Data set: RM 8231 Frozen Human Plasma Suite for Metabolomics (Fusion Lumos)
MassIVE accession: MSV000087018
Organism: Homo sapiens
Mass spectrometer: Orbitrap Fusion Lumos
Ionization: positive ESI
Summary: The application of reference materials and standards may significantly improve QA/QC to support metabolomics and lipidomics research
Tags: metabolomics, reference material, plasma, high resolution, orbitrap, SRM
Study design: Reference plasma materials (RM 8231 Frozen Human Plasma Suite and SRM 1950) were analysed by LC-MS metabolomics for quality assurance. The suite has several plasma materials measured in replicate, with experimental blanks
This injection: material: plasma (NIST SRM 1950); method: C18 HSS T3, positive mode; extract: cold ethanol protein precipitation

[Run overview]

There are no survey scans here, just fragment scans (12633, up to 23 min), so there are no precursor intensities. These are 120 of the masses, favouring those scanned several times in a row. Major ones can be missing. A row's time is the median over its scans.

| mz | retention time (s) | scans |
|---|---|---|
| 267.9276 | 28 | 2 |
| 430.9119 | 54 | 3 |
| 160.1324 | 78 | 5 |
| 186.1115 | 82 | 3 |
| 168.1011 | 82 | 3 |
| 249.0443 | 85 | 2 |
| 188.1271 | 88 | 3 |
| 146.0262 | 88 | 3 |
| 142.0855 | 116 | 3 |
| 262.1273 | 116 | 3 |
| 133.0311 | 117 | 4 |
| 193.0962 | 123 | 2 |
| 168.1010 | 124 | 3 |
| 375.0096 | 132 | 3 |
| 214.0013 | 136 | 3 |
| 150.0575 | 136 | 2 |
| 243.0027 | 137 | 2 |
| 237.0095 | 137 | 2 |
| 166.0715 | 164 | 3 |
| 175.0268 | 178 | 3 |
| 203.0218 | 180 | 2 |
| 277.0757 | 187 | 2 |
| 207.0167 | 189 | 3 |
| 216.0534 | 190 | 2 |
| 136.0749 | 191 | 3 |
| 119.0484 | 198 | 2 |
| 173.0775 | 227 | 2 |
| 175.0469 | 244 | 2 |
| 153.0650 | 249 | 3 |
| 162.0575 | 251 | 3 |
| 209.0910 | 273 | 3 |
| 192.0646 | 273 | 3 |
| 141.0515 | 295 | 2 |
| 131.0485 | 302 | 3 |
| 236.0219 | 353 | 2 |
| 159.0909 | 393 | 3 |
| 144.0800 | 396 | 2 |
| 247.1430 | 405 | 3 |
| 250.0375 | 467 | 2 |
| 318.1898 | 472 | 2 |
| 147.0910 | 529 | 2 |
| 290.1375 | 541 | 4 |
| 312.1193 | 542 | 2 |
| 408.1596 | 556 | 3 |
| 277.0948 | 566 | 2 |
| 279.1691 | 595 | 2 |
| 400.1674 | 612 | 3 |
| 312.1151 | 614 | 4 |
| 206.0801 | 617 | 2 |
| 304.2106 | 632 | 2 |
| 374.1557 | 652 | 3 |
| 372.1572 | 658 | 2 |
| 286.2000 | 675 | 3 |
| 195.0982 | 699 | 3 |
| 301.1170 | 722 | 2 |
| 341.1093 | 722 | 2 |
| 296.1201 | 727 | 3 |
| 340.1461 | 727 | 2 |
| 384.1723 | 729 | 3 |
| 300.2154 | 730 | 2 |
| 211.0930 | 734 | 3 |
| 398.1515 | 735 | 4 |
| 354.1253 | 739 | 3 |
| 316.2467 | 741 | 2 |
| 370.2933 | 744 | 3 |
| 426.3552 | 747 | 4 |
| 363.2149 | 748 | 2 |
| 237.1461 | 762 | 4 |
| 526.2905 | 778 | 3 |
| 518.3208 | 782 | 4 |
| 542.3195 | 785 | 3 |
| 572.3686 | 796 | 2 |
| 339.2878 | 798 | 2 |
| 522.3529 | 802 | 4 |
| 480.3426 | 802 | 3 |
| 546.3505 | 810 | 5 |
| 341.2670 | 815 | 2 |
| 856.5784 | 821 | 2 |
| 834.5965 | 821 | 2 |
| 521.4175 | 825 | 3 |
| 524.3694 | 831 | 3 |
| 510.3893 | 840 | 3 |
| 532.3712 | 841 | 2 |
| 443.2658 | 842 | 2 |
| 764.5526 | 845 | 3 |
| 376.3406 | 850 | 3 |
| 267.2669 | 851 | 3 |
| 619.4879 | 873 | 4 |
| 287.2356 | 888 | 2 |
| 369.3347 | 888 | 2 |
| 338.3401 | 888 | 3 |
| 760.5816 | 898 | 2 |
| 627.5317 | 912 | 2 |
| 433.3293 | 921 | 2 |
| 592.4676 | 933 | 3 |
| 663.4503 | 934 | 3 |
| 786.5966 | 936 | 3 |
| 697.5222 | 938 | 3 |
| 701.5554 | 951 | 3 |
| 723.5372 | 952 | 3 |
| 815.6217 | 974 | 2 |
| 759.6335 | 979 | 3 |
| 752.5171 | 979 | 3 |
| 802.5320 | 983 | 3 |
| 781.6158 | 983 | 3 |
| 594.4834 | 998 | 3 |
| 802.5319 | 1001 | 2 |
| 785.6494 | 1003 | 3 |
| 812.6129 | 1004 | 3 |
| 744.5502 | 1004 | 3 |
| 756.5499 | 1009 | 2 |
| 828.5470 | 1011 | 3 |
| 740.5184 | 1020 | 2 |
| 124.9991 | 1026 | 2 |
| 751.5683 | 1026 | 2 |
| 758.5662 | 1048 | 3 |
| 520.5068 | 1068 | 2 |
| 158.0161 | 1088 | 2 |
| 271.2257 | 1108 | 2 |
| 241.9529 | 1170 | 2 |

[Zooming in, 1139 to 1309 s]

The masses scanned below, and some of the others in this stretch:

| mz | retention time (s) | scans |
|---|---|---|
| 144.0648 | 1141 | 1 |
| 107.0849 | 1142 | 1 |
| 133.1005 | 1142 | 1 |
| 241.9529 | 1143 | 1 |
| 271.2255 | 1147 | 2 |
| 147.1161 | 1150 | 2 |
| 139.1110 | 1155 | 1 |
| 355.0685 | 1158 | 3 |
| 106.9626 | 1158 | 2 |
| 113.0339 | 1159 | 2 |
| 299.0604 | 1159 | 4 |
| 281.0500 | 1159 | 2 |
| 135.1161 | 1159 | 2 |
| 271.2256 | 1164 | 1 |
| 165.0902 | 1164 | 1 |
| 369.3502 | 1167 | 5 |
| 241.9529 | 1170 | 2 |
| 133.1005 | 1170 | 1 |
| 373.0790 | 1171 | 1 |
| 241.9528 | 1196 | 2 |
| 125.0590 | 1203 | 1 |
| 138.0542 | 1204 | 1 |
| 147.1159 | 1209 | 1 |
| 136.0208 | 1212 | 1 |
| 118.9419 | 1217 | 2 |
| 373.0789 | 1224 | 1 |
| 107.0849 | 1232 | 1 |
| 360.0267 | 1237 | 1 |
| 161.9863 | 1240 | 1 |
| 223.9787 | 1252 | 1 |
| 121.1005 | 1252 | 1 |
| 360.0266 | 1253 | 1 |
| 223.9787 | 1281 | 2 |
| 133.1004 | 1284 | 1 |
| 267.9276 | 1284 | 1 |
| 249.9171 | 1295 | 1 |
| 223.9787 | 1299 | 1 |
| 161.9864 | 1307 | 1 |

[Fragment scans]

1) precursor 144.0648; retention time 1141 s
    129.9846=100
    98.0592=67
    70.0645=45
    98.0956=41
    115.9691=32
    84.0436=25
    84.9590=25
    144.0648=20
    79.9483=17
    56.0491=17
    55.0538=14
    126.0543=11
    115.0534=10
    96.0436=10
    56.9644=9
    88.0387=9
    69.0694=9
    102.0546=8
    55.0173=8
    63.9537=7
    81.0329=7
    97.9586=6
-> Ion formula C6H10NO3+; adduct and structure open.

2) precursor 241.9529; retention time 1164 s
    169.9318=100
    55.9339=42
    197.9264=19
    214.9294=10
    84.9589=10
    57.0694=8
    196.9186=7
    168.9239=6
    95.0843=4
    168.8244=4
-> Likely inorganic or metal-containing ion. Estimated probability 0.80.

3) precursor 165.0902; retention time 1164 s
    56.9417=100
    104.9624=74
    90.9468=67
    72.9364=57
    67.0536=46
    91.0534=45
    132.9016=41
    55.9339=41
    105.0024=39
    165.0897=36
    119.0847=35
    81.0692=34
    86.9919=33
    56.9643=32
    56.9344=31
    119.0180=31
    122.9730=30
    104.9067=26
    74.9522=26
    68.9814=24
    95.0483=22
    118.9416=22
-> Best ion formula, uncertain: C10H13O2+. Some main peaks are unassigned, so the spectrum may be mixed.

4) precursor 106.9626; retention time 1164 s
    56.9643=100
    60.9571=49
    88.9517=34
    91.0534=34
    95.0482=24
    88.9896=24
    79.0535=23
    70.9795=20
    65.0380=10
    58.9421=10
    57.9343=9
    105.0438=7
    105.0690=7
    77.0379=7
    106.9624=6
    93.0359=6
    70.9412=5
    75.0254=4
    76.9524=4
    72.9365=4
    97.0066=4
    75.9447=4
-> Neutral losses: H2O to 88.9517, CH2O2 to 60.9571. No formula scored well. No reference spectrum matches.

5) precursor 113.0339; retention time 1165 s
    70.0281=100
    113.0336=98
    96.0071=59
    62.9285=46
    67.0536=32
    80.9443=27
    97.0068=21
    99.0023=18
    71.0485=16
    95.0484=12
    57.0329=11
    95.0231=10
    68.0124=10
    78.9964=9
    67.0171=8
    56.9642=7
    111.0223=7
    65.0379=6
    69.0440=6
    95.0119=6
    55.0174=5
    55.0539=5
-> [M+H]+ of C4H4N2O2; probably Uracil, O=c1cc[nH]c(=O)[nH]1 or a near isomer.

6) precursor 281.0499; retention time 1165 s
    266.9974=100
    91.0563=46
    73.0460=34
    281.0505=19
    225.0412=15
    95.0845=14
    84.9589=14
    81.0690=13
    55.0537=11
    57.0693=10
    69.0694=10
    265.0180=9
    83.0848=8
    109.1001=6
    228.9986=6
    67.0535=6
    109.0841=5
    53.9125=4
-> Likely siloxane background ion. Estimated probability 0.95.

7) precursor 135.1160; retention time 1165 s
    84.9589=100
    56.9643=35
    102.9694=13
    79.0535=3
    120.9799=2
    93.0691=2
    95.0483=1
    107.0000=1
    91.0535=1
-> Best ion formula, uncertain: C10H15+. Another ion of the same compound would help confirm this. Some main peaks are unassigned, so the spectrum may be mixed.

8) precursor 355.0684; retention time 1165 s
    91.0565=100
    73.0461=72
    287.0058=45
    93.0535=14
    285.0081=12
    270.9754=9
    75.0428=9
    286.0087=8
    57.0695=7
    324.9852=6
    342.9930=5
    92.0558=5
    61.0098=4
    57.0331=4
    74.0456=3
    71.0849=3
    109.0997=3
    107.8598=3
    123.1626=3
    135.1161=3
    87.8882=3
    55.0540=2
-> Neutral losses: C5H8 to 287.0058. By mass alone: 93.0535 C3H9O3+, 57.0695 C4H9+. No formula scored well. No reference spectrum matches.

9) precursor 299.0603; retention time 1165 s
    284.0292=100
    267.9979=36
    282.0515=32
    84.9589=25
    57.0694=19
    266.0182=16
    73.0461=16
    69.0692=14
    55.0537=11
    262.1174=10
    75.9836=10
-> By mass alone: 69.0692 C5H9+, 57.0694 C4H9+, 55.0537 C4H7+. No formula scored well. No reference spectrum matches.

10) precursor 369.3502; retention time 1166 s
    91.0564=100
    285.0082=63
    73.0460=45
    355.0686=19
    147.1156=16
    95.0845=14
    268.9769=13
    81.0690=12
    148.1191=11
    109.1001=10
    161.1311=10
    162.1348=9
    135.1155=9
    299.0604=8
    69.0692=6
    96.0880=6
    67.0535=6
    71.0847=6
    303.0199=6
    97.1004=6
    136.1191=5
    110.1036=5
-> Ion formula C27H45+; adduct and structure open. A better scan would help confirm this. Some main peaks are unassigned, so the spectrum may be mixed.

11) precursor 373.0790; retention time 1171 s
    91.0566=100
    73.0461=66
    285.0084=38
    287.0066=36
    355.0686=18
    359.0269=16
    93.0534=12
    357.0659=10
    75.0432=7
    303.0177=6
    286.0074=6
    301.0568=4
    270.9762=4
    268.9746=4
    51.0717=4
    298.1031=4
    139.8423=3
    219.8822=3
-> Likely siloxane background ion. Estimated probability 0.95.

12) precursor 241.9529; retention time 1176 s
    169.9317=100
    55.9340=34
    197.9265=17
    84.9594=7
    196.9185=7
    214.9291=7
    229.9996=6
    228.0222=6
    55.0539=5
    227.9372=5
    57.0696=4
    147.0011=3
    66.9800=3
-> Likely inorganic or metal-containing ion. Estimated probability 0.80.

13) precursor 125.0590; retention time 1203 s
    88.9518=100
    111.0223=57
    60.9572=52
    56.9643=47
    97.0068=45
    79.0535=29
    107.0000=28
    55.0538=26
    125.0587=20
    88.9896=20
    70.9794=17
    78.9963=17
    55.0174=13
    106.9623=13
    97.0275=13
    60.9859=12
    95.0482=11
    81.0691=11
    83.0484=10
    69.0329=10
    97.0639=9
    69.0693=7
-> Best ion formula, uncertain: C7H9O2+. This spectrum alone may not be enough to confirm it. Some main peaks are unassigned, so the spectrum may be mixed.

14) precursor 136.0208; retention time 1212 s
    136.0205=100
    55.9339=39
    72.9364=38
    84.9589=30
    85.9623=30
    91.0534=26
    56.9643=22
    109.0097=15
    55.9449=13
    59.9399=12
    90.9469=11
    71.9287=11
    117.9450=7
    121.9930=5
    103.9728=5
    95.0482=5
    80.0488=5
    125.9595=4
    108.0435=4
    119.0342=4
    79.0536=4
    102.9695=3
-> Best ion formula, uncertain: C7H6NS+. This spectrum alone may not be enough to confirm it. Some main peaks are unassigned, so the spectrum may be mixed.

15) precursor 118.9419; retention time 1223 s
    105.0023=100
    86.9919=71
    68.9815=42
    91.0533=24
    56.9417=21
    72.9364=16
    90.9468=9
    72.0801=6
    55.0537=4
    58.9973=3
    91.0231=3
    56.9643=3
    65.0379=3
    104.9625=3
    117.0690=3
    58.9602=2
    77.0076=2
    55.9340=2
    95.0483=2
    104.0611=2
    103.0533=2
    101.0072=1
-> Neutral losses: CH2O2 to 72.9364. No formula scored well. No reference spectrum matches.

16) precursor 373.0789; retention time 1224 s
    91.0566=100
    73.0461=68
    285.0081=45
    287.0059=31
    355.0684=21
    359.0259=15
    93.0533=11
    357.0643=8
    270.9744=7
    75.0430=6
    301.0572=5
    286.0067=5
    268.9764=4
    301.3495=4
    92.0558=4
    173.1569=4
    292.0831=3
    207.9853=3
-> Likely siloxane background ion. Estimated probability 0.95.

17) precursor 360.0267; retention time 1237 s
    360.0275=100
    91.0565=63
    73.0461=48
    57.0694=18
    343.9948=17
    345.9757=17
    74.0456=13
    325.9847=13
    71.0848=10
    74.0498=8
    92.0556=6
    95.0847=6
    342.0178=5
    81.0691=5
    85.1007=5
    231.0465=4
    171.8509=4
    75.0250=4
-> By mass alone: 95.0847 C7H11+, 85.1007 C6H13+, 81.0691 C6H9+, 71.0848 C5H11+, 57.0694 C4H9+. No formula scored well. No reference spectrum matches.

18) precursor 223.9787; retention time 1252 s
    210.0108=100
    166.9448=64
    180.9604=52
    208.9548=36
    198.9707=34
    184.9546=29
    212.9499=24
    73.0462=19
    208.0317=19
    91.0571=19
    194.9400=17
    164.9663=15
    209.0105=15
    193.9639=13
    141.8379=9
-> Likely inorganic or metal-containing ion. Estimated probability 0.80.

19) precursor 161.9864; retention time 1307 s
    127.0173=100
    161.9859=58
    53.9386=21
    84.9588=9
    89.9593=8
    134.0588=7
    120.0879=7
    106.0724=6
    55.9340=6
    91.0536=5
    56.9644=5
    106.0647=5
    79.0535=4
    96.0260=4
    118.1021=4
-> [M+H]+ of C6H5Cl2N; best candidate, uncertain: 3,4-dichloroaniline, Nc1ccc(Cl)c(Cl)c1. Estimated probability 0.69.
Assigned peaks:
- m/z 161.9859 C6H6Cl2N+ precursor
- m/z 127.0173 C6H6ClN+•
Ranked candidates for C6H5Cl2N [M+H]+:
- 3,4-dichloroaniline, Nc1ccc(Cl)c(Cl)c1 0.69
- 2,5-Dichloroaniline, Nc1cc(Cl)ccc1Cl 0.03
- 3,5-Dichloroaniline, Nc1cc(Cl)cc(Cl)c1 0.03
- something else 0.25

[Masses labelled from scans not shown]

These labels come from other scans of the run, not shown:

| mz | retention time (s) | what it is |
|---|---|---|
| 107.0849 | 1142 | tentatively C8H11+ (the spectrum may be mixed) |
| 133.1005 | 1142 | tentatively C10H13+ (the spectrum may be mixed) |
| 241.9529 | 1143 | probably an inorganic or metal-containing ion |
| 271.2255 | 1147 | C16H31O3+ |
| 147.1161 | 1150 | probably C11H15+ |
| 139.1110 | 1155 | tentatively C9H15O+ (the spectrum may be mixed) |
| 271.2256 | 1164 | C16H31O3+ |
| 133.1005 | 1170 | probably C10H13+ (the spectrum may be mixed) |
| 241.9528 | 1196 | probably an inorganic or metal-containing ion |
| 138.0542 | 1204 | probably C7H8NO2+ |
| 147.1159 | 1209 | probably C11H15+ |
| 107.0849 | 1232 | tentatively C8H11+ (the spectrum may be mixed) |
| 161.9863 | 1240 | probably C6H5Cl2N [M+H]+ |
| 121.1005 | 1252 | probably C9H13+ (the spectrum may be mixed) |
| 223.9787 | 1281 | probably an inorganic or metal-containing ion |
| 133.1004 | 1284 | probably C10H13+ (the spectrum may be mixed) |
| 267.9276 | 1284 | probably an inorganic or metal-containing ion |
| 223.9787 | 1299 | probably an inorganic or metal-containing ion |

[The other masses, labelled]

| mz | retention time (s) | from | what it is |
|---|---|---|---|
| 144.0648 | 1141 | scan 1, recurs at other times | probably C6H10NO3+ (perhaps background, or a peak's tail) |
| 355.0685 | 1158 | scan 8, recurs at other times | no label (perhaps background, or a peak's tail) |
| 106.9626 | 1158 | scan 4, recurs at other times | no label (perhaps background, or a peak's tail) |
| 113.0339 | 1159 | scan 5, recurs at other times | likely Uracil or an isomer, C4H4N2O2 [M+H]+ (perhaps background, or a peak's tail) |
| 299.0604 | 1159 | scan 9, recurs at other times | no label (perhaps background, or a peak's tail) |
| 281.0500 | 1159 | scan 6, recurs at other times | probably a siloxane background ion (perhaps background, or a peak's tail) |
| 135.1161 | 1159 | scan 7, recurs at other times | tentatively C10H15+ (the spectrum may be mixed) (perhaps background, or a peak's tail) |
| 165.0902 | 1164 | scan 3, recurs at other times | tentatively C10H13O2+ (the spectrum may be mixed) (perhaps background, or a peak's tail) |
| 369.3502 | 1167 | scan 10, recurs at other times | probably C27H45+ (the spectrum may be mixed) (perhaps background, or a peak's tail) |
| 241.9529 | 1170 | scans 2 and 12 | probably an inorganic or metal-containing ion |
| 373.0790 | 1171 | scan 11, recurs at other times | probably a siloxane background ion (perhaps background, or a peak's tail) |
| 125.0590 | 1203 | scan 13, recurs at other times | tentatively C7H9O2+ (the spectrum may be mixed) (perhaps background, or a peak's tail) |
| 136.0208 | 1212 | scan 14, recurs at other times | tentatively C7H6NS+ (the spectrum may be mixed) (perhaps background, or a peak's tail) |
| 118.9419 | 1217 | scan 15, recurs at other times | no label (perhaps background, or a peak's tail) |
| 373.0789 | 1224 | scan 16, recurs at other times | probably a siloxane background ion (perhaps background, or a peak's tail) |
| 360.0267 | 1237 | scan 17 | no label |
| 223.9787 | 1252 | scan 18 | probably an inorganic or metal-containing ion |
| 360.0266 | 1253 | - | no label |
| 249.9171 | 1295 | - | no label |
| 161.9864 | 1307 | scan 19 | tentatively 3,4-dichloroaniline, C6H5Cl2N [M+H]+ |